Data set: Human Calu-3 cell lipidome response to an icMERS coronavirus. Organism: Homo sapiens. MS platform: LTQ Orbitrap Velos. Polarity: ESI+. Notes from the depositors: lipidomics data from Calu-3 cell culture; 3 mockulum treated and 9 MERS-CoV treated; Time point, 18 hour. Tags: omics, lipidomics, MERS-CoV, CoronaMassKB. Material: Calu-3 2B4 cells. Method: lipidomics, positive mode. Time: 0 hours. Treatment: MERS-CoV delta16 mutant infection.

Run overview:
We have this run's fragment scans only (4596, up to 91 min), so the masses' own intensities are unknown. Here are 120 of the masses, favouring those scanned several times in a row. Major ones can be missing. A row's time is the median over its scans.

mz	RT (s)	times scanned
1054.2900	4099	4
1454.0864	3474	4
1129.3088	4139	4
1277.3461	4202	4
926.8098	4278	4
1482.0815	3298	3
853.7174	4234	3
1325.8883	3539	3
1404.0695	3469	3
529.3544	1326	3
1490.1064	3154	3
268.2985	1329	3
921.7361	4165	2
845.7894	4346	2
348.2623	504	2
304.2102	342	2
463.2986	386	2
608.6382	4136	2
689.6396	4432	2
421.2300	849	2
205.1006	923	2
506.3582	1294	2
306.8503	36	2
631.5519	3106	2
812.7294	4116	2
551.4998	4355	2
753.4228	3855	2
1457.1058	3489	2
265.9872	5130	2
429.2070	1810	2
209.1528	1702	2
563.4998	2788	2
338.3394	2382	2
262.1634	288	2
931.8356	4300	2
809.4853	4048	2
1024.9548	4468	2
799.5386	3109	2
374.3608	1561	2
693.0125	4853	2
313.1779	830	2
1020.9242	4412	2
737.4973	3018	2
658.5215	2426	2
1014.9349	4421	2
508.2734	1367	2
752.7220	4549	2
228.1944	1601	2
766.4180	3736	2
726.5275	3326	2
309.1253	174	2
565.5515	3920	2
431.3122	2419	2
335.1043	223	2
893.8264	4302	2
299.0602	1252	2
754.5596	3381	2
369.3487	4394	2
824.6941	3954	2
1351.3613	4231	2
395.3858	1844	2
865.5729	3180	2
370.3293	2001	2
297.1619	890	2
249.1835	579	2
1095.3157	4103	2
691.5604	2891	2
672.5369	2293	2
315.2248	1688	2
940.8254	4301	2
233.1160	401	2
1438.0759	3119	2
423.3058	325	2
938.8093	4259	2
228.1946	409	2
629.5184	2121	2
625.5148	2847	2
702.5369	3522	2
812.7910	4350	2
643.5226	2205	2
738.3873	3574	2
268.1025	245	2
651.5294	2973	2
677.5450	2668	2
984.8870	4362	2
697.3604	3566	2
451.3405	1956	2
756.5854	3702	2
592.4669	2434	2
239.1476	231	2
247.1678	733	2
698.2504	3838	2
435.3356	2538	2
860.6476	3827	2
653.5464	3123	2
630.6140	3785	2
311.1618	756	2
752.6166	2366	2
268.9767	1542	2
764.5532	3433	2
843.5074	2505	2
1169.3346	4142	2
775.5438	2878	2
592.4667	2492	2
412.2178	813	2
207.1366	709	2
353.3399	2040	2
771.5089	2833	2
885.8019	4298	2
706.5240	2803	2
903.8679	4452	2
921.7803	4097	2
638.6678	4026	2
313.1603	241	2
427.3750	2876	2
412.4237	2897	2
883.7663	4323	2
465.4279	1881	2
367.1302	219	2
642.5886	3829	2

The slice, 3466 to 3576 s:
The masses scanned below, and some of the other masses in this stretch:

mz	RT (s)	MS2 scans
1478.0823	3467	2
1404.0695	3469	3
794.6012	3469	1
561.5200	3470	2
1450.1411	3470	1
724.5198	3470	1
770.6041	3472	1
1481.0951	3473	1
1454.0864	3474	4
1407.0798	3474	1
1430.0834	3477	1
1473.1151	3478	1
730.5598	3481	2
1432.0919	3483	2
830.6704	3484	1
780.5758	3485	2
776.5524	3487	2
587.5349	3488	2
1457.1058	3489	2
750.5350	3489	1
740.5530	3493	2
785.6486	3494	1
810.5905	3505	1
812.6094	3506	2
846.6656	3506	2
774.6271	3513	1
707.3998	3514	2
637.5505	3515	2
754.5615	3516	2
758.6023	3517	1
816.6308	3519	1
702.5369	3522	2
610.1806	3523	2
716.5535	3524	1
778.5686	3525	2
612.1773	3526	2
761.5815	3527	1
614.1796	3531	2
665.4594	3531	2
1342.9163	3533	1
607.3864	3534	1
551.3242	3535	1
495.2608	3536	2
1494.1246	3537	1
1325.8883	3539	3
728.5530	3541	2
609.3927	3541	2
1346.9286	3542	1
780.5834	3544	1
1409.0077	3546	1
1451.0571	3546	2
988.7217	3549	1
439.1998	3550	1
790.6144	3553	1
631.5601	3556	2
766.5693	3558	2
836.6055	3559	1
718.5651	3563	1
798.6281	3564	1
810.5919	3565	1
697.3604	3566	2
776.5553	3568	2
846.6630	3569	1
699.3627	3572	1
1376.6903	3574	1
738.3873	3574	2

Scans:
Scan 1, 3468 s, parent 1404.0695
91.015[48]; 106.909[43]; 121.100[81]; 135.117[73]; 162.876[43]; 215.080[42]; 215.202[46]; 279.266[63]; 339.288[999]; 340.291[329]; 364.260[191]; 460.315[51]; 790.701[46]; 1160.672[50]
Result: Probably PE O-34:2, C39H76NO7P, as [2M+H]+. This ion alone may not settle the call.
Peak formulas, by exact mass: 135.117 C10H15+ | 215.080 C12H11N2O2+ | 279.266 C19H35O+ | 339.288 C21H39O3+ | 364.260 C18H39NO4P+

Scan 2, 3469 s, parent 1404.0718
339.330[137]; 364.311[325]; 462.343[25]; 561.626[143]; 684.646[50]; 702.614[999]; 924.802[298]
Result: The ion is C78H153N2O14P2+. This ion alone may not settle the call. Much of the strong signal is not assigned to this ion.

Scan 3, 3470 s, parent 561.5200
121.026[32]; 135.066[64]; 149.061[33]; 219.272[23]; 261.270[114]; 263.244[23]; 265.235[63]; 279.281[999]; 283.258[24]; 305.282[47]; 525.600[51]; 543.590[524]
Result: Best ion formula, uncertain: C37H69O3+. This scan alone may not settle the call. Much of the strong signal is not assigned to this ion.

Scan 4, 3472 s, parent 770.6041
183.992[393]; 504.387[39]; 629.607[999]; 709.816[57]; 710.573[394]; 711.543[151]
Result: Best ion formula, uncertain: C44H85NO7P+. This scan alone may not settle the call.

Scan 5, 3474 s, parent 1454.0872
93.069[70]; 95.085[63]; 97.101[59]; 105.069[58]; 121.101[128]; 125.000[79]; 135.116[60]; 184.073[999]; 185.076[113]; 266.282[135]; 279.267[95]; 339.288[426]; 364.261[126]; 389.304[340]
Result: Fragments with one fitting formula: 121.101 C9H13+, 105.069 C8H9+, 97.101 C7H13+, 95.085 C7H11+, 93.069 C7H9+.

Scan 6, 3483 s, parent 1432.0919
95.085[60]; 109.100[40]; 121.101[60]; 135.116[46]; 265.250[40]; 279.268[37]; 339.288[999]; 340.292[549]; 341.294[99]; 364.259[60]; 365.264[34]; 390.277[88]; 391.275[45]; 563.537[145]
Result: Fragments with one fitting formula: 121.101 C9H13+, 95.085 C7H11+.

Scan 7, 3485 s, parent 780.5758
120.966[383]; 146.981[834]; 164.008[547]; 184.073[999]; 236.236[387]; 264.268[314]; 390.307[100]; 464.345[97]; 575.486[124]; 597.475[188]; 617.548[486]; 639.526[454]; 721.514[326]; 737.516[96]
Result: Best ion formula, uncertain: C45H81NO7P+. The selected precursor is its M+2 isotope peak.

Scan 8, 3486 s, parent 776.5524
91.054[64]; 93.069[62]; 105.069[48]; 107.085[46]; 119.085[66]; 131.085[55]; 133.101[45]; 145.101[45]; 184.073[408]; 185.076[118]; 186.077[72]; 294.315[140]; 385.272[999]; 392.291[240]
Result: The ion is C45H79NO7P+. Class: Glycerophospholipids.
Peak formulas, by exact mass: 91.054 C7H7+ | 93.069 C7H9+ | 105.069 C8H9+ | 107.085 C8H11+ | 119.085 C9H11+ | 131.085 C10H11+ | 133.101 C10H13+ | 145.101 C11H13+ | 184.073 C5H15NO4P+ | 294.315 C20H40N+ | 385.272 C25H37O3+ | 392.291 C20H43NO4P+

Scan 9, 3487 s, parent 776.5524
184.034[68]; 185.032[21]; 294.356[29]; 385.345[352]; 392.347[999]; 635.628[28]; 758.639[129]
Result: The ion is C45H79NO7P+. This scan alone may not settle the call.

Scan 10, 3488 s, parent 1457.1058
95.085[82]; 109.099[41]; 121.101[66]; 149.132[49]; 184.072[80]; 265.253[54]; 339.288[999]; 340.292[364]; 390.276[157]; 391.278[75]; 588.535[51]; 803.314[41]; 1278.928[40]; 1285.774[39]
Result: Fragments with one fitting formula: 121.101 C9H13+, 95.085 C7H11+.

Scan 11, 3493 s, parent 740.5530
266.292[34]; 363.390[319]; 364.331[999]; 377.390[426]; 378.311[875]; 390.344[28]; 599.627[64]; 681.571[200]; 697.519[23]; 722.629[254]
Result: The ion is C42H79NO7P+. This scan alone may not settle the call.

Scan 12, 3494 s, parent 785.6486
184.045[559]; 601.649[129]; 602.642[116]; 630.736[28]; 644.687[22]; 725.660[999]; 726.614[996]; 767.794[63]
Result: The ion is C45H90N2O6P+.

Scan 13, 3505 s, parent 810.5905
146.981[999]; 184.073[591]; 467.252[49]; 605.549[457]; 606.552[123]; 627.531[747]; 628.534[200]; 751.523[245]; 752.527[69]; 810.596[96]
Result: Tentative: PC 36:1 (C44H86NO8P, [M+Na]+). Compound class: phosphatidylcholine.
Peak formulas, by exact mass: 146.981 C2H5NaO4P+ | 605.549 C39H73O4+ | 751.523 C41H77NaO8P+ loss of C3H9N | 810.596 C44H86NNaO8P+ precursor

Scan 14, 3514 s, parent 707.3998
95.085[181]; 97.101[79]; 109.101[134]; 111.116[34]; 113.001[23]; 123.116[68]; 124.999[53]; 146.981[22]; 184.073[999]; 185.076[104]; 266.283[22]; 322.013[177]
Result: Fragments with one fitting formula: 123.116 C9H15+, 109.101 C8H13+, 97.101 C7H13+, 95.085 C7H11+.

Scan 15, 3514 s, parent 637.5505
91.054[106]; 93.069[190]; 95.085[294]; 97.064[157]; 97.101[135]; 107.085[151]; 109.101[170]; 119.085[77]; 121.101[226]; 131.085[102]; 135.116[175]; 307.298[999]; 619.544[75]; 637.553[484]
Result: Best ion formula, uncertain: C43H73O3+.
Peak formulas, by exact mass: 91.054 C7H7+ | 93.069 C7H9+ | 95.085 C7H11+ | 97.064 C6H9O+ | 97.101 C7H13+ | 107.085 C8H11+ | 109.101 C8H13+ | 119.085 C9H11+ | 121.101 C9H13+ | 131.085 C10H11+ | 135.116 C10H15+ | 307.298 C21H39O+ | 619.544 C43H71O2+ loss of H2O | 637.553 C43H73O3+ precursor

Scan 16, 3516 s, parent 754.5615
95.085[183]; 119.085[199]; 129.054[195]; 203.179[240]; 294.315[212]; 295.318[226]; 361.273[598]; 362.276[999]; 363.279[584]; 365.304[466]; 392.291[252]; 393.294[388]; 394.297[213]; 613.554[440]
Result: Fragments with one fitting formula: 129.054 C6H9O3+, 119.085 C9H11+, 95.085 C7H11+.

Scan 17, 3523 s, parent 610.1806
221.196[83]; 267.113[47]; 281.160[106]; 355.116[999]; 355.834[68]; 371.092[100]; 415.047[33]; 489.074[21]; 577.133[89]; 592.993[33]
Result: Likely siloxane background ion. This scan alone may not settle the call.

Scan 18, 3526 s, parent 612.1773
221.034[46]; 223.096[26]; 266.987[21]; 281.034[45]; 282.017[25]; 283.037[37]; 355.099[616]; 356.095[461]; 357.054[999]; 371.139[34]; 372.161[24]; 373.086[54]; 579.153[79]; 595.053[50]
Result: Likely siloxane background ion. This scan alone may not settle the call.

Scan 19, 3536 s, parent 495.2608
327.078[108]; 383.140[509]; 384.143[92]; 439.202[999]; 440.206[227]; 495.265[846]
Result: The ion is C30H40O4P+. Class: Organic phosphoric acids and derivatives. Possibly formed in the source.
Peak formulas, by exact mass: 327.078 C18H16O4P+ | 383.140 C22H24O4P+ | 439.202 C26H32O4P+ loss of C4H8 | 495.265 C30H40O4P+ precursor

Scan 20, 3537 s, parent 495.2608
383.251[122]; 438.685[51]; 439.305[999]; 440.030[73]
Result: The ion is C30H40O4P+. This scan alone may not settle the call. Much of the strong signal is not assigned to this ion.

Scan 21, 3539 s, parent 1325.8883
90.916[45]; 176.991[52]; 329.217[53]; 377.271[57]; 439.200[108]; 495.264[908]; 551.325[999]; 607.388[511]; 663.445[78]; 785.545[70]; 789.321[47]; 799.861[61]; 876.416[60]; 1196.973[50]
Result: Best ion formula, uncertain: C84H127O8P2+. This ion alone may not settle the call. Much of the strong signal is not assigned to this ion.

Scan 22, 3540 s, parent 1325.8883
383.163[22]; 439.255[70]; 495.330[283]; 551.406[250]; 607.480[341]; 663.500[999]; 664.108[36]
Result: Best ion formula, uncertain: C84H127O8P2+. This ion alone may not settle the call. Much of the strong signal is not assigned to this ion.

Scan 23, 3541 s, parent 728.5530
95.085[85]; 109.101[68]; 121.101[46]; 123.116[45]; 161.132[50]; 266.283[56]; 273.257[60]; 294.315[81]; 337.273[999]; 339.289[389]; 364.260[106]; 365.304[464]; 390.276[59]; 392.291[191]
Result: Ion C41H79NO7P+, likely [M+H]+ of C41H78NO7P; structure open. Class: Glycerophospholipids.
Peak formulas, by exact mass: 95.085 C7H11+ | 109.101 C8H13+ | 121.101 C9H13+ | 123.116 C9H15+ | 161.132 C12H17+ | 266.283 C18H36N+ | 273.257 C20H33+ | 294.315 C20H40N+ | 337.273 C21H37O3+ | 339.289 C21H39O3+ | 364.260 C18H39NO4P+ | 365.304 C23H41O3+ | 392.291 C20H43NO4P+

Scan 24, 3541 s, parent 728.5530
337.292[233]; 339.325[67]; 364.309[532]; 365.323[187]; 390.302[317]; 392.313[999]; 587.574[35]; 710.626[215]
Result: Best ion formula, uncertain: C41H79NO7P+.
Peak formulas, by exact mass: 339.325 C22H43O2+ | 392.313 C24H42NO3+

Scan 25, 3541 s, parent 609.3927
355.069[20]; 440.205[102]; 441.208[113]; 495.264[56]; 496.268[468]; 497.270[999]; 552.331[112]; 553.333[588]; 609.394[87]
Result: Best ion formula, uncertain: C38H56O4P+. The selected precursor is its M+2 isotope peak.

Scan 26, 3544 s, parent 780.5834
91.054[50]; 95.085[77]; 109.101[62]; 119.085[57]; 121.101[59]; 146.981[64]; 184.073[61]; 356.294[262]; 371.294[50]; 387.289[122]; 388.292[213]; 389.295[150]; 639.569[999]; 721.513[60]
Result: The ion is C45H83NO7P+. Class: Glycerophospholipids.
Peak formulas, by exact mass: 91.054 C7H7+ | 95.085 C7H11+ | 109.101 C8H13+ | 119.085 C9H11+ | 121.101 C9H13+ | 184.073 C5H15NO4P+ | 356.294 C24H38NO+ | 371.294 C25H39O2+ | 387.289 C25H39O3+ | 639.569 C43H75O3+ | 721.513 C42H74O7P+ loss of C3H9N

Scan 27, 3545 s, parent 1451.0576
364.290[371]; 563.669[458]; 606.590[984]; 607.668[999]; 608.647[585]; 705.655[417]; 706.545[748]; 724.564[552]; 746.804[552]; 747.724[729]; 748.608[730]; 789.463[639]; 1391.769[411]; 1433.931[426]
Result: Best ion formula, uncertain: C79H154NO17P2+. This scan alone may not settle the call. Much of the strong signal is not assigned to this ion.

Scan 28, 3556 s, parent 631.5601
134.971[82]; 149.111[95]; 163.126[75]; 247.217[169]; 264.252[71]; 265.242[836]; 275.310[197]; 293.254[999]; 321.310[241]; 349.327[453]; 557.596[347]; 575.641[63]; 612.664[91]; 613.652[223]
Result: Best ion formula, uncertain: C41H75O4+. This scan alone may not settle the call.

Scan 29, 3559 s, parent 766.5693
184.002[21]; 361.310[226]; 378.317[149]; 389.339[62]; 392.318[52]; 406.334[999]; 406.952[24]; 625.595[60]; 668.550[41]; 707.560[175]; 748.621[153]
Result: Best ion formula, uncertain: C44H81NO7P+. Class: Glycerophospholipids. This scan alone may not settle the call.
Peak formulas, by exact mass: 361.310 C24H41O2+ | 389.339 C26H45O2+ | 707.560 C42H78NO5P+•

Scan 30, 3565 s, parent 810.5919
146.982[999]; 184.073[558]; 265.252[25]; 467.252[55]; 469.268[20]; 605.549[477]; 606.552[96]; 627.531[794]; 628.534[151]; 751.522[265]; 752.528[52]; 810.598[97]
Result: Level 3: C44H86NO8P | [M+Na]+ | PC 36:1 or isomer. (phosphatidylcholine).
Peak formulas, by exact mass: 146.982 C2H5NaO4P+ | 469.268 C23H43NaO6P+ | 605.549 C39H73O4+ | 751.522 C41H77NaO8P+ loss of C3H9N | 810.598 C44H86NNaO8P+ precursor

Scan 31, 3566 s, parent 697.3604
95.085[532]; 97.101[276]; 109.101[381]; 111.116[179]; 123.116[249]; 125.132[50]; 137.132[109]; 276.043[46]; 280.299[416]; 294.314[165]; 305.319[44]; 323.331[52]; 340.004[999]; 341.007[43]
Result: Fragments with one fitting formula: 137.132 C10H17+, 125.132 C9H17+, 123.116 C9H15+, 111.116 C8H15+, 109.101 C8H13+, 97.101 C7H13+, 95.085 C7H11+.

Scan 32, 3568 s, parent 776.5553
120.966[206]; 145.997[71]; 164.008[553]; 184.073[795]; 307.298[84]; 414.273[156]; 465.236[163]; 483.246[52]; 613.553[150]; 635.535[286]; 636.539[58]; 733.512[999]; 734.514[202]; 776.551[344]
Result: Best ion formula, uncertain: C45H79NO7P+. This scan alone may not settle the call.
Peak formulas, by exact mass: 184.073 C5H15NO4P+ | 307.298 C21H39O+ | 613.553 C41H73O3+ | 733.512 C43H74O7P+ loss of C2H5N | 776.551 C45H79NO7P+ precursor

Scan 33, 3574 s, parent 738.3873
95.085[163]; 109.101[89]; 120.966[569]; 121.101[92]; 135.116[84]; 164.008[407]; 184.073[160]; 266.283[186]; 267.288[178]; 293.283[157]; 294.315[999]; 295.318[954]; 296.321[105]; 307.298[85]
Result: Fragments with one fitting formula: 135.116 C10H15+, 121.101 C9H13+, 109.101 C8H13+, 95.085 C7H11+.

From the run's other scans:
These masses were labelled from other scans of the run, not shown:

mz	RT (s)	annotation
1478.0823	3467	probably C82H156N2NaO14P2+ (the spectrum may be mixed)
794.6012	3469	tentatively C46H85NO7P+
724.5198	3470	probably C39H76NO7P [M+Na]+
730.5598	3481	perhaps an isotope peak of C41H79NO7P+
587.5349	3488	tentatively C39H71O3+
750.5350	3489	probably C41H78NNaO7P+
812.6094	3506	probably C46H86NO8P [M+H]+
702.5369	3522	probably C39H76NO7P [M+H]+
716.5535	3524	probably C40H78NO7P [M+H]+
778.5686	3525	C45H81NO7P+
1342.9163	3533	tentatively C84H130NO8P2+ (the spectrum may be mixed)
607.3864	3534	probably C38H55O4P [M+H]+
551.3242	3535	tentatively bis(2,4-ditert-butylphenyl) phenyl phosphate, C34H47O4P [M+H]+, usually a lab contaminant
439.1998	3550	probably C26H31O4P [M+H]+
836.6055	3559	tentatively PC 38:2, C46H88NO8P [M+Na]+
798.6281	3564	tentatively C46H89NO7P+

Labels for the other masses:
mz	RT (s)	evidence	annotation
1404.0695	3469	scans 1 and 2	likely PE O-34:2, C39H76NO7P [2M+H]+
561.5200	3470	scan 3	tentatively C37H69O3+ (the spectrum may be mixed)
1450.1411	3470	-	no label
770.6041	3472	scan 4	tentatively C44H85NO7P+
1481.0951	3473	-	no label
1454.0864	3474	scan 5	no label
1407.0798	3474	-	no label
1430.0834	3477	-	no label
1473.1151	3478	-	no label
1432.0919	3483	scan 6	no label
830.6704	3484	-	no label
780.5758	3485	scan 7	perhaps an isotope peak of C45H81NO7P+
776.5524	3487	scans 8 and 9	C45H79NO7P+
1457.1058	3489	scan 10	no label
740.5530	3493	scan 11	probably C42H79NO7P+
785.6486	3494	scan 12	probably C45H90N2O6P+
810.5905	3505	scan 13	tentatively PC 36:1 or an isomer, C44H86NO8P [M+Na]+
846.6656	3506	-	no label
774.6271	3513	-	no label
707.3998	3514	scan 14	no label
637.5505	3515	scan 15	tentatively C43H73O3+
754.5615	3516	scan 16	no label
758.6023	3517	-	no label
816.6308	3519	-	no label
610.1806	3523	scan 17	probably a siloxane background ion
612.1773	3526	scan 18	probably a siloxane background ion
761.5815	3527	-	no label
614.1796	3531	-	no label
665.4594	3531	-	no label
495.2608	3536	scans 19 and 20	C30H40O4P+
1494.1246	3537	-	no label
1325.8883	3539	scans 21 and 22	tentatively C84H127O8P2+ (the spectrum may be mixed)
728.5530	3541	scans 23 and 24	probably C41H78NO7P [M+H]+
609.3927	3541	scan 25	perhaps an isotope peak of C38H56O4P+
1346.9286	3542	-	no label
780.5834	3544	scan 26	C45H83NO7P+
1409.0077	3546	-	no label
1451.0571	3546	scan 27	tentatively C79H154NO17P2+ (the spectrum may be mixed)
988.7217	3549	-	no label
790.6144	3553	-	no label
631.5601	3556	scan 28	tentatively C41H75O4+
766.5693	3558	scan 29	tentatively C44H81NO7P+
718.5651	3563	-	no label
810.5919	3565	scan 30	tentatively PC 36:1 or an isomer, C44H86NO8P [M+Na]+
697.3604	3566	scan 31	no label
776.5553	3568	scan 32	tentatively C45H79NO7P+
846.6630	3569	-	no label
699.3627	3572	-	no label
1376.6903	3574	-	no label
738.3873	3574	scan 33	no label